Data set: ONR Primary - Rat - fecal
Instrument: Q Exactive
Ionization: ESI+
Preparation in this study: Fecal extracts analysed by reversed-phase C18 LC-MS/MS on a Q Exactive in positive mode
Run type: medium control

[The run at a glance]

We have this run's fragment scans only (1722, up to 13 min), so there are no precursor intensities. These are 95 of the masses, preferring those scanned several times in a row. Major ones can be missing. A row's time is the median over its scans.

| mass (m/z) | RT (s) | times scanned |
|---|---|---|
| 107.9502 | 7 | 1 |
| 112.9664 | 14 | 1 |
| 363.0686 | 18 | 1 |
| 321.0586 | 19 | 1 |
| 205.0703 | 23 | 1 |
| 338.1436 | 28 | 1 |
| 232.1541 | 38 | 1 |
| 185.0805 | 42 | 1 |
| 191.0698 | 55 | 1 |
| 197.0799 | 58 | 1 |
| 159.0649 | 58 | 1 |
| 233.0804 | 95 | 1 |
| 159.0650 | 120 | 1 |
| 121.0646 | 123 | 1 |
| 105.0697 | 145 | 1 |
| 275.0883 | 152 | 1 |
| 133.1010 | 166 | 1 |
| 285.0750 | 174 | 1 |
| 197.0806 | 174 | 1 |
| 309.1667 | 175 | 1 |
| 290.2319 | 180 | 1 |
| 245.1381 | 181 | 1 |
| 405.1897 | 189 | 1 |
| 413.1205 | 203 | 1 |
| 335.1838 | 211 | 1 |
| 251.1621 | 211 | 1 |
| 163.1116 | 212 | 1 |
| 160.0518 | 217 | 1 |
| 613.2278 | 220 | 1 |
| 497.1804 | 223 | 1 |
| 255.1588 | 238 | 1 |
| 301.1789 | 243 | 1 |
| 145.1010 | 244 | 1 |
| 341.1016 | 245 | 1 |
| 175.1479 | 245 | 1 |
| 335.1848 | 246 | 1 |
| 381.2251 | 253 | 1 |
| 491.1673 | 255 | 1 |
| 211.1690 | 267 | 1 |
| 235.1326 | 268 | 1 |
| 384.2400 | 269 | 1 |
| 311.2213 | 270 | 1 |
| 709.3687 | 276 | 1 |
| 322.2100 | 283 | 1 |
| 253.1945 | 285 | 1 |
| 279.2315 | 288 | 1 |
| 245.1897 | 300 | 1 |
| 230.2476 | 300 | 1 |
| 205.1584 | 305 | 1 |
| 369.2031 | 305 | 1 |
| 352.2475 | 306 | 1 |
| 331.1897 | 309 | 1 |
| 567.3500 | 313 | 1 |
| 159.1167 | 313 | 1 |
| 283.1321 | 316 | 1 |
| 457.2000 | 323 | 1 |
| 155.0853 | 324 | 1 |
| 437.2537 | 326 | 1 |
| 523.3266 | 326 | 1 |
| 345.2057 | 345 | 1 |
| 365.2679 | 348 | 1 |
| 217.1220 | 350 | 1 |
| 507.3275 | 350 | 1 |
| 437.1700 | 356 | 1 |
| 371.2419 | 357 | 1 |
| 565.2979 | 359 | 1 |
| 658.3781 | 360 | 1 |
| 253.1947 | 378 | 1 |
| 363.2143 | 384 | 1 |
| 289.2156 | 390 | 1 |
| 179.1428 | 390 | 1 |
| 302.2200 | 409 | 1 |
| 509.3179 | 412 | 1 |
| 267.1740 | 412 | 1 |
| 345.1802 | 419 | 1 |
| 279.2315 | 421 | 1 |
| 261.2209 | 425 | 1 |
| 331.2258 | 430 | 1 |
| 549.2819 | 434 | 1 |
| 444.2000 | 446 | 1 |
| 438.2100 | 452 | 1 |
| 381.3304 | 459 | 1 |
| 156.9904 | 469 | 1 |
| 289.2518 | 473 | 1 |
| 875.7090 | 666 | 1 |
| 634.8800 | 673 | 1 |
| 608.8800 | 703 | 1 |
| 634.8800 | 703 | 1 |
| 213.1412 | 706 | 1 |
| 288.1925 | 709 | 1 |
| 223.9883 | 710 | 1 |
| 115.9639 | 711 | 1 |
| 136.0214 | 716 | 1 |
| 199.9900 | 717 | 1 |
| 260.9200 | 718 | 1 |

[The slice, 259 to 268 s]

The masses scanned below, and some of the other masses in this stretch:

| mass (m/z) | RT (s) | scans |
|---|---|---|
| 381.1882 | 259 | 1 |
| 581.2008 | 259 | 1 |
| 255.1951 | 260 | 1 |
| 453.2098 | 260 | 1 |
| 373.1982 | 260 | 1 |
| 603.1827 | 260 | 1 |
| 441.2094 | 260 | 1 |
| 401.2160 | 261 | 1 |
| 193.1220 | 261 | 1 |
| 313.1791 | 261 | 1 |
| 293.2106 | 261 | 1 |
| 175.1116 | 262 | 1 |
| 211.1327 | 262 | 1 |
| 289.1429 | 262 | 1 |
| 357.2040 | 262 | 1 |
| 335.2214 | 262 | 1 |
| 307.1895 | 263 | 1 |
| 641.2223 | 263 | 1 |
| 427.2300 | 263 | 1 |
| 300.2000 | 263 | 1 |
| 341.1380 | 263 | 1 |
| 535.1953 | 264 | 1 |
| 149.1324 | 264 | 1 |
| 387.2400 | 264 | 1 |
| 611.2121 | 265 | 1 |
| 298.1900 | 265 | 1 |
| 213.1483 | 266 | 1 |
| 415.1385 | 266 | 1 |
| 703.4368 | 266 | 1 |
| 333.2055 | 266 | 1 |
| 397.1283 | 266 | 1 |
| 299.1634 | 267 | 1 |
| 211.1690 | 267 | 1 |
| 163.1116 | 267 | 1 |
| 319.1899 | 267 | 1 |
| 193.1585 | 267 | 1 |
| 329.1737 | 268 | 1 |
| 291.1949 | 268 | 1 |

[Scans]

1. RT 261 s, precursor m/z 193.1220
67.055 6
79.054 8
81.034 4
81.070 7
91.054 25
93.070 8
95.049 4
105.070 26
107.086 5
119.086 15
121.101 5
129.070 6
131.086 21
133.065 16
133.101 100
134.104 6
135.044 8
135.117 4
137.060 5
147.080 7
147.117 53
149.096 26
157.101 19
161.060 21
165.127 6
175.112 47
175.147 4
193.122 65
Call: Ion formula C12H17O2+; adduct and structure open. (p = 1.00).
Peaks: 193.122 C12H17O2+ precursor; 175.112 C12H15O+; 165.127 C11H17O+; 157.101 C12H13+; 149.096 C10H13O+; 147.117 C11H15+; 147.080 C10H11O+; 137.060 C8H9O2+; 135.117 C10H15+; 135.044 C8H7O2+; 133.101 C10H13+; 133.065 C9H9O+; 131.086 C10H11+; 129.070 C10H9+; 121.101 C9H13+; 119.086 C9H11+; 107.086 C8H11+; 105.070 C8H9+; 95.049 C6H7O+; 93.070 C7H9+; 91.054 C7H7+; 81.070 C6H9+; 79.054 C6H7+; 67.055 C5H7+

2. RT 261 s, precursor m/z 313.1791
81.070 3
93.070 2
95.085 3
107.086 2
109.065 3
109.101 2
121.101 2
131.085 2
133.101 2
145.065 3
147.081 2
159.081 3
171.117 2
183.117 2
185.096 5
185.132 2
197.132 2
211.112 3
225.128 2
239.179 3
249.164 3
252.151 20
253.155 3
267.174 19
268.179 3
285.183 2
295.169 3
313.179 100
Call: Ion formula C20H25O3+; adduct and structure open. (p = 1.00).
Peaks: 313.179 C20H25O3+ precursor; 295.169 C20H23O2+; 267.174 C19H23O+; 252.151 C18H20O+•; 249.164 C19H21+; 239.179 C18H23+; 225.128 C16H17O+; 211.112 C15H15O+; 197.132 C15H17+; 185.132 C14H17+; 185.096 C13H13O+; 183.117 C14H15+; 171.117 C13H15+; 159.081 C11H11O+; 147.081 C10H11O+; 145.065 C10H9O+; 133.101 C10H13+; 131.085 C10H11+; 121.101 C9H13+; 109.101 C8H13+; 109.065 C7H9O+; 107.086 C8H11+; 95.085 C7H11+; 93.070 C7H9+; 81.070 C6H9+

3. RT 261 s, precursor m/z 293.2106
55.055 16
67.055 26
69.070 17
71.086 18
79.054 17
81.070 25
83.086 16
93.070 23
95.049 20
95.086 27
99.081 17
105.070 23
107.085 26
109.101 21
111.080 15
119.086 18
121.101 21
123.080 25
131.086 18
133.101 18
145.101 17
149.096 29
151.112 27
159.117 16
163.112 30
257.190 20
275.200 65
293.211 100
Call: Ion formula C18H29O3+; adduct and structure open. (p = 1.00). Likely class: Fatty Acyls.
Peaks: 293.211 C18H29O3+ precursor; 275.200 C18H27O2+; 257.190 C18H25O+; 163.112 C11H15O+; 159.117 C12H15+; 151.112 C10H15O+; 149.096 C10H13O+; 145.101 C11H13+; 133.101 C10H13+; 131.086 C10H11+; 123.080 C8H11O+; 121.101 C9H13+; 119.086 C9H11+; 111.080 C7H11O+; 109.101 C8H13+; 107.085 C8H11+; 105.070 C8H9+; 99.081 C6H11O+; 95.086 C7H11+; 95.049 C6H7O+; 93.070 C7H9+; 83.086 C6H11+; 81.070 C6H9+; 79.054 C6H7+; 71.086 C5H11+; 69.070 C5H9+; 67.055 C5H7+; 55.055 C4H7+

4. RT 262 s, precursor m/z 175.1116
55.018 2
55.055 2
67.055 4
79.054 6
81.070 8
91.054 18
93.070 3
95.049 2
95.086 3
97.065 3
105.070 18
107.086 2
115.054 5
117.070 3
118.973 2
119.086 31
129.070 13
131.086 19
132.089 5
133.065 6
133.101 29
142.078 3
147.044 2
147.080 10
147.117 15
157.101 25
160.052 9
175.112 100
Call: Ion formula C12H15O+; adduct and structure open. (p = 1.00).
Peaks: 175.112 C12H15O+ precursor; 157.101 C12H13+; 147.117 C11H15+; 147.080 C10H11O+; 142.078 C11H10+•; 133.101 C10H13+; 133.065 C9H9O+; 131.086 C10H11+; 129.070 C10H9+; 119.086 C9H11+; 117.070 C9H9+; 115.054 C9H7+; 107.086 C8H11+; 105.070 C8H9+; 97.065 C6H9O+; 95.086 C7H11+; 95.049 C6H7O+; 93.070 C7H9+; 91.054 C7H7+; 81.070 C6H9+; 79.054 C6H7+; 67.055 C5H7+; 55.055 C4H7+; 55.018 C3H3O+

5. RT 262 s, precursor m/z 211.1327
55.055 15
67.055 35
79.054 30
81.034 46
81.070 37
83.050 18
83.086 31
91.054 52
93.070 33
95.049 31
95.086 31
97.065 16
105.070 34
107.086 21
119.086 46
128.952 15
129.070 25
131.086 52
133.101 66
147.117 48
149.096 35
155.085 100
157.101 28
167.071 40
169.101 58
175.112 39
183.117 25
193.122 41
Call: Ion C12H19O3+, likely [M+H]+ of C12H18O3; structure open. (p = 0.85).
Ranked candidates for C12H18O3 [M+H]+: Jasmonic acid, CCC=CCC1C(=O)CCC1CC(=O)O (0.27); 2-furan-octanoic acid, O=C(O)CCCCCCCc1ccco1 (0.03); none of these (0.70)
Peaks: 193.122 C12H17O2+; 175.112 C12H15O+; 167.071 C9H11O3+; 157.101 C12H13+; 149.096 C10H13O+; 147.117 C11H15+; 133.101 C10H13+; 131.086 C10H11+; 129.070 C10H9+; 119.086 C9H11+; 107.086 C8H11+; 105.070 C8H9+; 97.065 C6H9O+; 95.086 C7H11+; 95.049 C6H7O+; 93.070 C7H9+; 91.054 C7H7+; 83.086 C6H11+; 83.050 C5H7O+; 81.070 C6H9+; 81.034 C5H5O+; 79.054 C6H7+; 67.055 C5H7+; 55.055 C4H7+

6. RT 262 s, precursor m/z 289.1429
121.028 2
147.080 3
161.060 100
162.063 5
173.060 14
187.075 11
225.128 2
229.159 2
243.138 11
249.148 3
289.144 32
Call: Ion formula C17H21O4+; adduct and structure open. (p = 1.00).
Peaks: 289.144 C17H21O4+ precursor; 243.138 C16H19O2+; 187.075 C12H11O2+; 173.060 C11H9O2+; 161.060 C10H9O2+

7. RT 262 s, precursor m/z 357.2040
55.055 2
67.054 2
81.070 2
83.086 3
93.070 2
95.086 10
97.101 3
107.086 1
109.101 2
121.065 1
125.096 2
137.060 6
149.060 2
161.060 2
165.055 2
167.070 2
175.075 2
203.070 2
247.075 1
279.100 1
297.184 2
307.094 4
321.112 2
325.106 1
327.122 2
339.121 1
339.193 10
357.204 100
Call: Ion C20H30NaO4+, likely [M+Na]+ of C20H30O4; structure open. This scan alone may not settle the call. (p = 0.73).
Peaks: 357.204 C20H30NaO4+ precursor; 339.193 C20H28NaO3+; 297.184 C20H25O2+; 203.070 C12H11O3+; 175.075 C11H11O2+; 167.070 C9H11O3+; 165.055 C9H9O3+; 161.060 C10H9O2+; 149.060 C9H9O2+; 137.060 C8H9O2+; 125.096 C8H13O+; 121.065 C8H9O+; 109.101 C8H13+; 107.086 C8H11+; 97.101 C7H13+; 95.086 C7H11+; 93.070 C7H9+; 83.086 C6H11+; 81.070 C6H9+; 67.054 C5H7+; 55.055 C4H7+

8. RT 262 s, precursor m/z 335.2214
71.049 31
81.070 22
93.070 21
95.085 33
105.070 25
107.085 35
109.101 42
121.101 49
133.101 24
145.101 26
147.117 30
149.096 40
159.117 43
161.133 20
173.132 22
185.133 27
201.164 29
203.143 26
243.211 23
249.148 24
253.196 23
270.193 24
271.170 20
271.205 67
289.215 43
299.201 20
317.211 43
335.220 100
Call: Comes out with scan 7, and together they fit one molecule, C20H30O4, as [M+Na]+ there and [M+H]+ here. That would make the ion C20H31O4+.
Ranked candidates for C20H30O4 [M+H]+: C=CC1(C)CC(O)C2(CCC3C(C)(C(=O)O)CCCC3(C)C2=O)C1 (0.11); CC1(C(=O)O)CCCC2(C)C3CCC4CC3(CCC12)CC4C(=O)O (0.10); Agathic acid, C=C1CCC2C(C)(C(=O)O)CCCC2(C)C1CCC(C)=CC(=O)O (0.05); CC12CCC3C4(C)CCCC(C)(C(=O)O)C4CCC3(C1)C(O)C2=O (0.04); CC1C(=O)C23CCC4C(C)(C(=O)O)CCCC4(C)C2(O)CCC1C3 (0.04); none of these (0.66)
Peaks: 335.220 C20H31O4+ precursor; 317.211 C20H29O3+; 299.201 C20H27O2+; 271.205 C19H27O+; 271.170 C18H23O2+; 253.196 C19H25+; 249.148 C15H21O3+; 243.211 C18H27+; 203.143 C14H19O+; 201.164 C15H21+; 185.133 C14H17+; 173.132 C13H17+; 161.133 C12H17+; 159.117 C12H15+; 149.096 C10H13O+; 147.117 C11H15+; 145.101 C11H13+; 133.101 C10H13+; 121.101 C9H13+; 109.101 C8H13+; 107.085 C8H11+; 105.070 C8H9+; 95.085 C7H11+; 93.070 C7H9+; 81.070 C6H9+; 71.049 C4H7O+

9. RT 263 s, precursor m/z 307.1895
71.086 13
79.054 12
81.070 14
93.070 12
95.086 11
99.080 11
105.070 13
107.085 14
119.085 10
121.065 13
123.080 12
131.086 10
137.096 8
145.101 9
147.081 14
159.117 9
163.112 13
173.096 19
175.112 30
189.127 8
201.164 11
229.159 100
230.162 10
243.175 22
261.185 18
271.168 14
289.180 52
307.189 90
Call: Ion formula C18H27O4+; adduct and structure open. (p = 1.00).
Peaks: 307.189 C18H27O4+ precursor; 289.180 C18H25O3+; 271.168 C18H23O2+; 261.185 C17H25O2+; 243.175 C17H23O+; 229.159 C16H21O+; 201.164 C15H21+; 189.127 C13H17O+; 175.112 C12H15O+; 173.096 C12H13O+; 163.112 C11H15O+; 159.117 C12H15+; 147.081 C10H11O+; 145.101 C11H13+; 137.096 C9H13O+; 131.086 C10H11+; 123.080 C8H11O+; 121.065 C8H9O+; 119.085 C9H11+; 107.085 C8H11+; 105.070 C8H9+; 99.080 C6H11O+; 95.086 C7H11+; 93.070 C7H9+; 81.070 C6H9+; 79.054 C6H7+; 71.086 C5H11+

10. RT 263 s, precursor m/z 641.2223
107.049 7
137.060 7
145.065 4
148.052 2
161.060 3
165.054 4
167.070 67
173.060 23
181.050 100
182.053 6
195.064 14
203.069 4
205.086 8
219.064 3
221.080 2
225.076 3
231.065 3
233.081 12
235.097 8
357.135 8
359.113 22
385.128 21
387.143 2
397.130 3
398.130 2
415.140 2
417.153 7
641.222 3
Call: Ion C33H37O13+, likely [M+H]+ of C33H36O13; structure open. (p = 0.76).
Peaks: 641.222 C33H37O13+ precursor; 417.153 C22H25O8+; 385.128 C21H21O7+; 359.113 C19H19O7+; 235.097 C13H15O4+; 233.081 C13H13O4+; 205.086 C12H13O3+; 195.064 C10H11O4+; 181.050 C9H9O4+; 173.060 C11H9O2+; 167.070 C9H11O3+; 145.065 C10H9O+; 137.060 C8H9O2+; 107.049 C7H7O+

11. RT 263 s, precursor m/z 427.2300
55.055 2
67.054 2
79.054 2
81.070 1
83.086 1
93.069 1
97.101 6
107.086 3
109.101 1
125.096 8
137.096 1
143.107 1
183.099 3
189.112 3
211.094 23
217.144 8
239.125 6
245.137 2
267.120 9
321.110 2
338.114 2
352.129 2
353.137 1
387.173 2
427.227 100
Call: Fragments with one fitting formula: 125.096 C8H13O+, 107.086 C8H11+, 97.101 C7H13+, 79.054 C6H7+, 67.054 C5H7+, 55.055 C4H7+. Candidate ion formulas, none certain: C20H36NaO8+, score 0.08. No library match.

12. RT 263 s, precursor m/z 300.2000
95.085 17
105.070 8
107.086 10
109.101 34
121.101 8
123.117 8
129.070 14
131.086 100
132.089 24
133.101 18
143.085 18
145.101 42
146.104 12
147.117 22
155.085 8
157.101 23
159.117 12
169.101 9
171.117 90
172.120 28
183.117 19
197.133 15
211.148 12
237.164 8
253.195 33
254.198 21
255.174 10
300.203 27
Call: Fragments with one fitting formula: 123.117 C9H15+, 121.101 C9H13+, 109.101 C8H13+, 107.086 C8H11+, 95.085 C7H11+. No confident formula. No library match.

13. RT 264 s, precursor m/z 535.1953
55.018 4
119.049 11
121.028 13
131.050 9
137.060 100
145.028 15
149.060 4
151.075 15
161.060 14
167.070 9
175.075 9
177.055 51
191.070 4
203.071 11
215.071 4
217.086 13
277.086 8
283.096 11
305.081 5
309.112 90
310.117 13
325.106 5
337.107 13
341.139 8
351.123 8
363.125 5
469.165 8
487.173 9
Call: Ion C30H31O9+, likely [M+H]+ of C30H30O9; structure open. (p = 0.81).
Ranked candidates for C30H30O9 [M+H]+: COC(=O)C=Cc1ccc(OC(CO)C(Oc2ccc(C=CC(=O)OC)cc2)c2ccc(O)c(OC)c2)cc1 (0.17); none of these (0.83)
Peaks: 469.165 C29H25O6+; 351.123 C21H19O5+; 341.139 C20H21O5+; 337.107 C20H17O5+; 325.106 C19H17O5+; 309.112 C19H17O4+; 305.081 C19H13O4+; 283.096 C17H15O4+; 277.086 C18H13O3+; 217.086 C13H13O3+; 215.071 C13H11O3+; 203.071 C12H11O3+; 191.070 C11H11O3+; 177.055 C10H9O3+; 175.075 C11H11O2+; 167.070 C9H11O3+; 161.060 C10H9O2+; 151.075 C9H11O2+; 149.060 C9H9O2+; 145.028 C9H5O2+; 137.060 C8H9O2+; 131.050 C9H7O+; 121.028 C7H5O2+; 119.049 C8H7O+; 55.018 C3H3O+

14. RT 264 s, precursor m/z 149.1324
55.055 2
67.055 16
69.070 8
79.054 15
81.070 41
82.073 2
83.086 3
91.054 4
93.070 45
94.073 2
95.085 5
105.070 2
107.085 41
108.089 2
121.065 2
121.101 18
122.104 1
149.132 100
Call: Ion formula C11H17+; adduct and structure open. (p = 1.00).
Peaks: 149.132 C11H17+ precursor; 121.101 C9H13+; 107.085 C8H11+; 105.070 C8H9+; 95.085 C7H11+; 93.070 C7H9+; 91.054 C7H7+; 83.086 C6H11+; 81.070 C6H9+; 79.054 C6H7+; 69.070 C5H9+; 67.055 C5H7+; 55.055 C4H7+

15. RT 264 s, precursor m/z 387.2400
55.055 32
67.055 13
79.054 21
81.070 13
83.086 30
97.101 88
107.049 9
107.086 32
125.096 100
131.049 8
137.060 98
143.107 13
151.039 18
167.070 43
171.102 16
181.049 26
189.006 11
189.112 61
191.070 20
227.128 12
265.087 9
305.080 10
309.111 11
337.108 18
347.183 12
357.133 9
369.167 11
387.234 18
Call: Fragments with one fitting formula: 171.102 C9H15O3+, 167.070 C9H11O3+, 143.107 C8H15O2+, 137.060 C8H9O2+, 125.096 C8H13O+, 107.086 C8H11+, 107.049 C7H7O+, 97.101 C7H13+, 83.086 C6H11+, 81.070 C6H9+, 79.054 C6H7+, 67.055 C5H7+, 55.055 C4H7+. Candidate ion formulas, none certain: C19H36N2O4P+, score 0.09. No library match.

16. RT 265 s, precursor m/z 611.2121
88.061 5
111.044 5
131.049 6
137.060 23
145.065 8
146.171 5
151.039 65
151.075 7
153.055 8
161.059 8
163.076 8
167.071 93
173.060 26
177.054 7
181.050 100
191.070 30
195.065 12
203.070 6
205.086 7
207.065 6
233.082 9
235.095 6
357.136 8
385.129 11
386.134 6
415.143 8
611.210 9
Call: Ion formula C32H35O12+; adduct and structure open. (p = 0.95).
Peaks: 611.210 C32H35O12+ precursor; 385.129 C21H21O7+; 233.082 C13H13O4+; 207.065 C11H11O4+; 205.086 C12H13O3+; 203.070 C12H11O3+; 195.065 C10H11O4+; 191.070 C11H11O3+; 181.050 C9H9O4+; 177.054 C10H9O3+; 173.060 C11H9O2+; 167.071 C9H11O3+; 163.076 C10H11O2+; 161.059 C10H9O2+; 153.055 C8H9O3+; 151.075 C9H11O2+; 151.039 C8H7O3+; 145.065 C10H9O+; 137.060 C8H9O2+; 131.049 C9H7O+; 111.044 C6H7O2+

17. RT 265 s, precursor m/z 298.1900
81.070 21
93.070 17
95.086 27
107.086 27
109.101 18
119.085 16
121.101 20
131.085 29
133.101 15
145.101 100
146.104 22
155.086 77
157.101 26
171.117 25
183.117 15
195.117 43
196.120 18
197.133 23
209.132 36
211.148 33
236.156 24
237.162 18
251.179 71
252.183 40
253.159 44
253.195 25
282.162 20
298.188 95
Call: Fragments with one fitting formula: 171.117 C13H15+, 157.101 C12H13+, 155.086 C12H11+, 145.101 C11H13+, 133.101 C10H13+, 131.085 C10H11+, 121.101 C9H13+, 119.085 C9H11+, 109.101 C8H13+, 107.086 C8H11+, 95.086 C7H11+, 93.070 C7H9+, 81.070 C6H9+. No confident formula. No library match.

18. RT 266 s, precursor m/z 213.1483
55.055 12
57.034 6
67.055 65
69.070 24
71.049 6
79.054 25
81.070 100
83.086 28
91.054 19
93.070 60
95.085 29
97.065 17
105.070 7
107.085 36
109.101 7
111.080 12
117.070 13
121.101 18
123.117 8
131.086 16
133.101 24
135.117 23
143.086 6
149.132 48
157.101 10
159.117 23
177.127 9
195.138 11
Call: Ion formula C12H21O3+; adduct and structure open. (p = 1.00).
Peaks: 195.138 C12H19O2+; 177.127 C12H17O+; 159.117 C12H15+; 149.132 C11H17+; 143.086 C11H11+; 135.117 C10H15+; 133.101 C10H13+; 131.086 C10H11+; 123.117 C9H15+; 121.101 C9H13+; 117.070 C9H9+; 111.080 C7H11O+; 109.101 C8H13+; 107.085 C8H11+; 105.070 C8H9+; 97.065 C6H9O+; 95.085 C7H11+; 93.070 C7H9+; 91.054 C7H7+; 83.086 C6H11+; 81.070 C6H9+; 79.054 C6H7+; 71.049 C4H7O+; 69.070 C5H9+; 67.055 C5H7+; 57.034 C3H5O+; 55.055 C4H7+

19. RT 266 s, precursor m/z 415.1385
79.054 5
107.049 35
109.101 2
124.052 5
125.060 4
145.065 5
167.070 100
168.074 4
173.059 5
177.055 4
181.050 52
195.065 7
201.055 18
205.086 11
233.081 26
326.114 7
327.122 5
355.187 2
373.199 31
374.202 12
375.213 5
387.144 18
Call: Ion formula C22H23O8+; adduct and structure open. (p = 0.99).
Ranked candidates: COc1cc(C=C(C=O)C(C=O)=Cc2cc(OC)c(O)c(OC)c2)cc(OC)c1O as [M+H]+ (0.19); C=C(C(=O)c1cc(OC)c(O)c(OC)c1)C(CO)C(=O)c1cc(OC)c(O)c(OC)c1 as [M+H-H2O]+ (0.07); COc1cc(C2OC(=O)C3C(c4cc(OC)c(O)c(OC)c4)OCC23)cc(OC)c1O as [M+H-H2O]+ (in silico) (0.04); none of these (0.70)
Peaks: 387.144 C21H23O7+; 327.122 C19H19O5+; 233.081 C13H13O4+; 205.086 C12H13O3+; 201.055 C12H9O3+; 195.065 C10H11O4+; 181.050 C9H9O4+; 173.059 C11H9O2+; 167.070 C9H11O3+; 145.065 C10H9O+; 125.060 C7H9O2+; 107.049 C7H7O+; 79.054 C6H7+

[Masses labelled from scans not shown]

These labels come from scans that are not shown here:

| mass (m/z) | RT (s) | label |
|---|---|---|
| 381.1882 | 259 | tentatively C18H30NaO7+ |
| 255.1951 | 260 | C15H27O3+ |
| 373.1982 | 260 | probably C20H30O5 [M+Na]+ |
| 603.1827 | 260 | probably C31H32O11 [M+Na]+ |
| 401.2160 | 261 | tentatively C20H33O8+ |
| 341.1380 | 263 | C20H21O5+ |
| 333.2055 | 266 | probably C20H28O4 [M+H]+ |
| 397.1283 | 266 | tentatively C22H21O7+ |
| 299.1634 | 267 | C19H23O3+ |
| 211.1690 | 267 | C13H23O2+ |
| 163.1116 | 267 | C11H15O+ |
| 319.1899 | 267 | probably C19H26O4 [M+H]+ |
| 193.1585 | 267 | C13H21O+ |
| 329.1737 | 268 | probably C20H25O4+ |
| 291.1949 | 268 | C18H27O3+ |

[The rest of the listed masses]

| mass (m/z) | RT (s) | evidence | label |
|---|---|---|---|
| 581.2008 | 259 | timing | probably [M+H]+ of the molecule that gives 603.1827 (C31H32O11) |
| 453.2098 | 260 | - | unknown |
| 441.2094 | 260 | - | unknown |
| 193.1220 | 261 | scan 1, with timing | probably [M+H-H2O]+ of the molecule that gives 211.1327 (C12H18O3) |
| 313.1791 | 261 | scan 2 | C20H25O3+ |
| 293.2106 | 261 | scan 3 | C18H29O3+ |
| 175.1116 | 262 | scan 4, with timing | probably [M+H-2H2O]+ of the molecule that gives 211.1327 (C12H18O3) |
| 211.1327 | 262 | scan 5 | probably C12H18O3 [M+H]+ |
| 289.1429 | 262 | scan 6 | C17H21O4+ |
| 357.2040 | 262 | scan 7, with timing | probably [M+Na]+ of the molecule that gives 335.2214 (C20H30O4) |
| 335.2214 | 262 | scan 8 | probably C20H30O4 [M+H]+ |
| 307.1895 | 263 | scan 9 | C18H27O4+ |
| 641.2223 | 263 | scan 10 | probably C33H36O13 [M+H]+ |
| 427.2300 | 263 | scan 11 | unknown |
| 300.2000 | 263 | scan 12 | unknown |
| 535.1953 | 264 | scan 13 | probably C30H30O9 [M+H]+ |
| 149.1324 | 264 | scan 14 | C11H17+ |
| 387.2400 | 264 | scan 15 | unknown |
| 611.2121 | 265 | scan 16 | C32H35O12+ |
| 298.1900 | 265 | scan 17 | unknown |
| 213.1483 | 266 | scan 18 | C12H21O3+ |
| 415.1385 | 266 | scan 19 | C22H23O8+ |
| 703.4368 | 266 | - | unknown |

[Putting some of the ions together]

- At 260 s, 2 masses probably come from one molecule, C31H32O11: 603.1827 [M+Na]+ and 581.2008 [M+H]+.
- At 262 s, 3 masses probably come from one molecule, C12H18O3: 211.1327 [M+H]+, 193.1220 [M+H-H2O]+ and 175.1116 [M+H-2H2O]+.
- At 262 s, 2 masses probably come from one molecule, C20H30O4: 335.2214 [M+H]+ and 357.2040 [M+Na]+.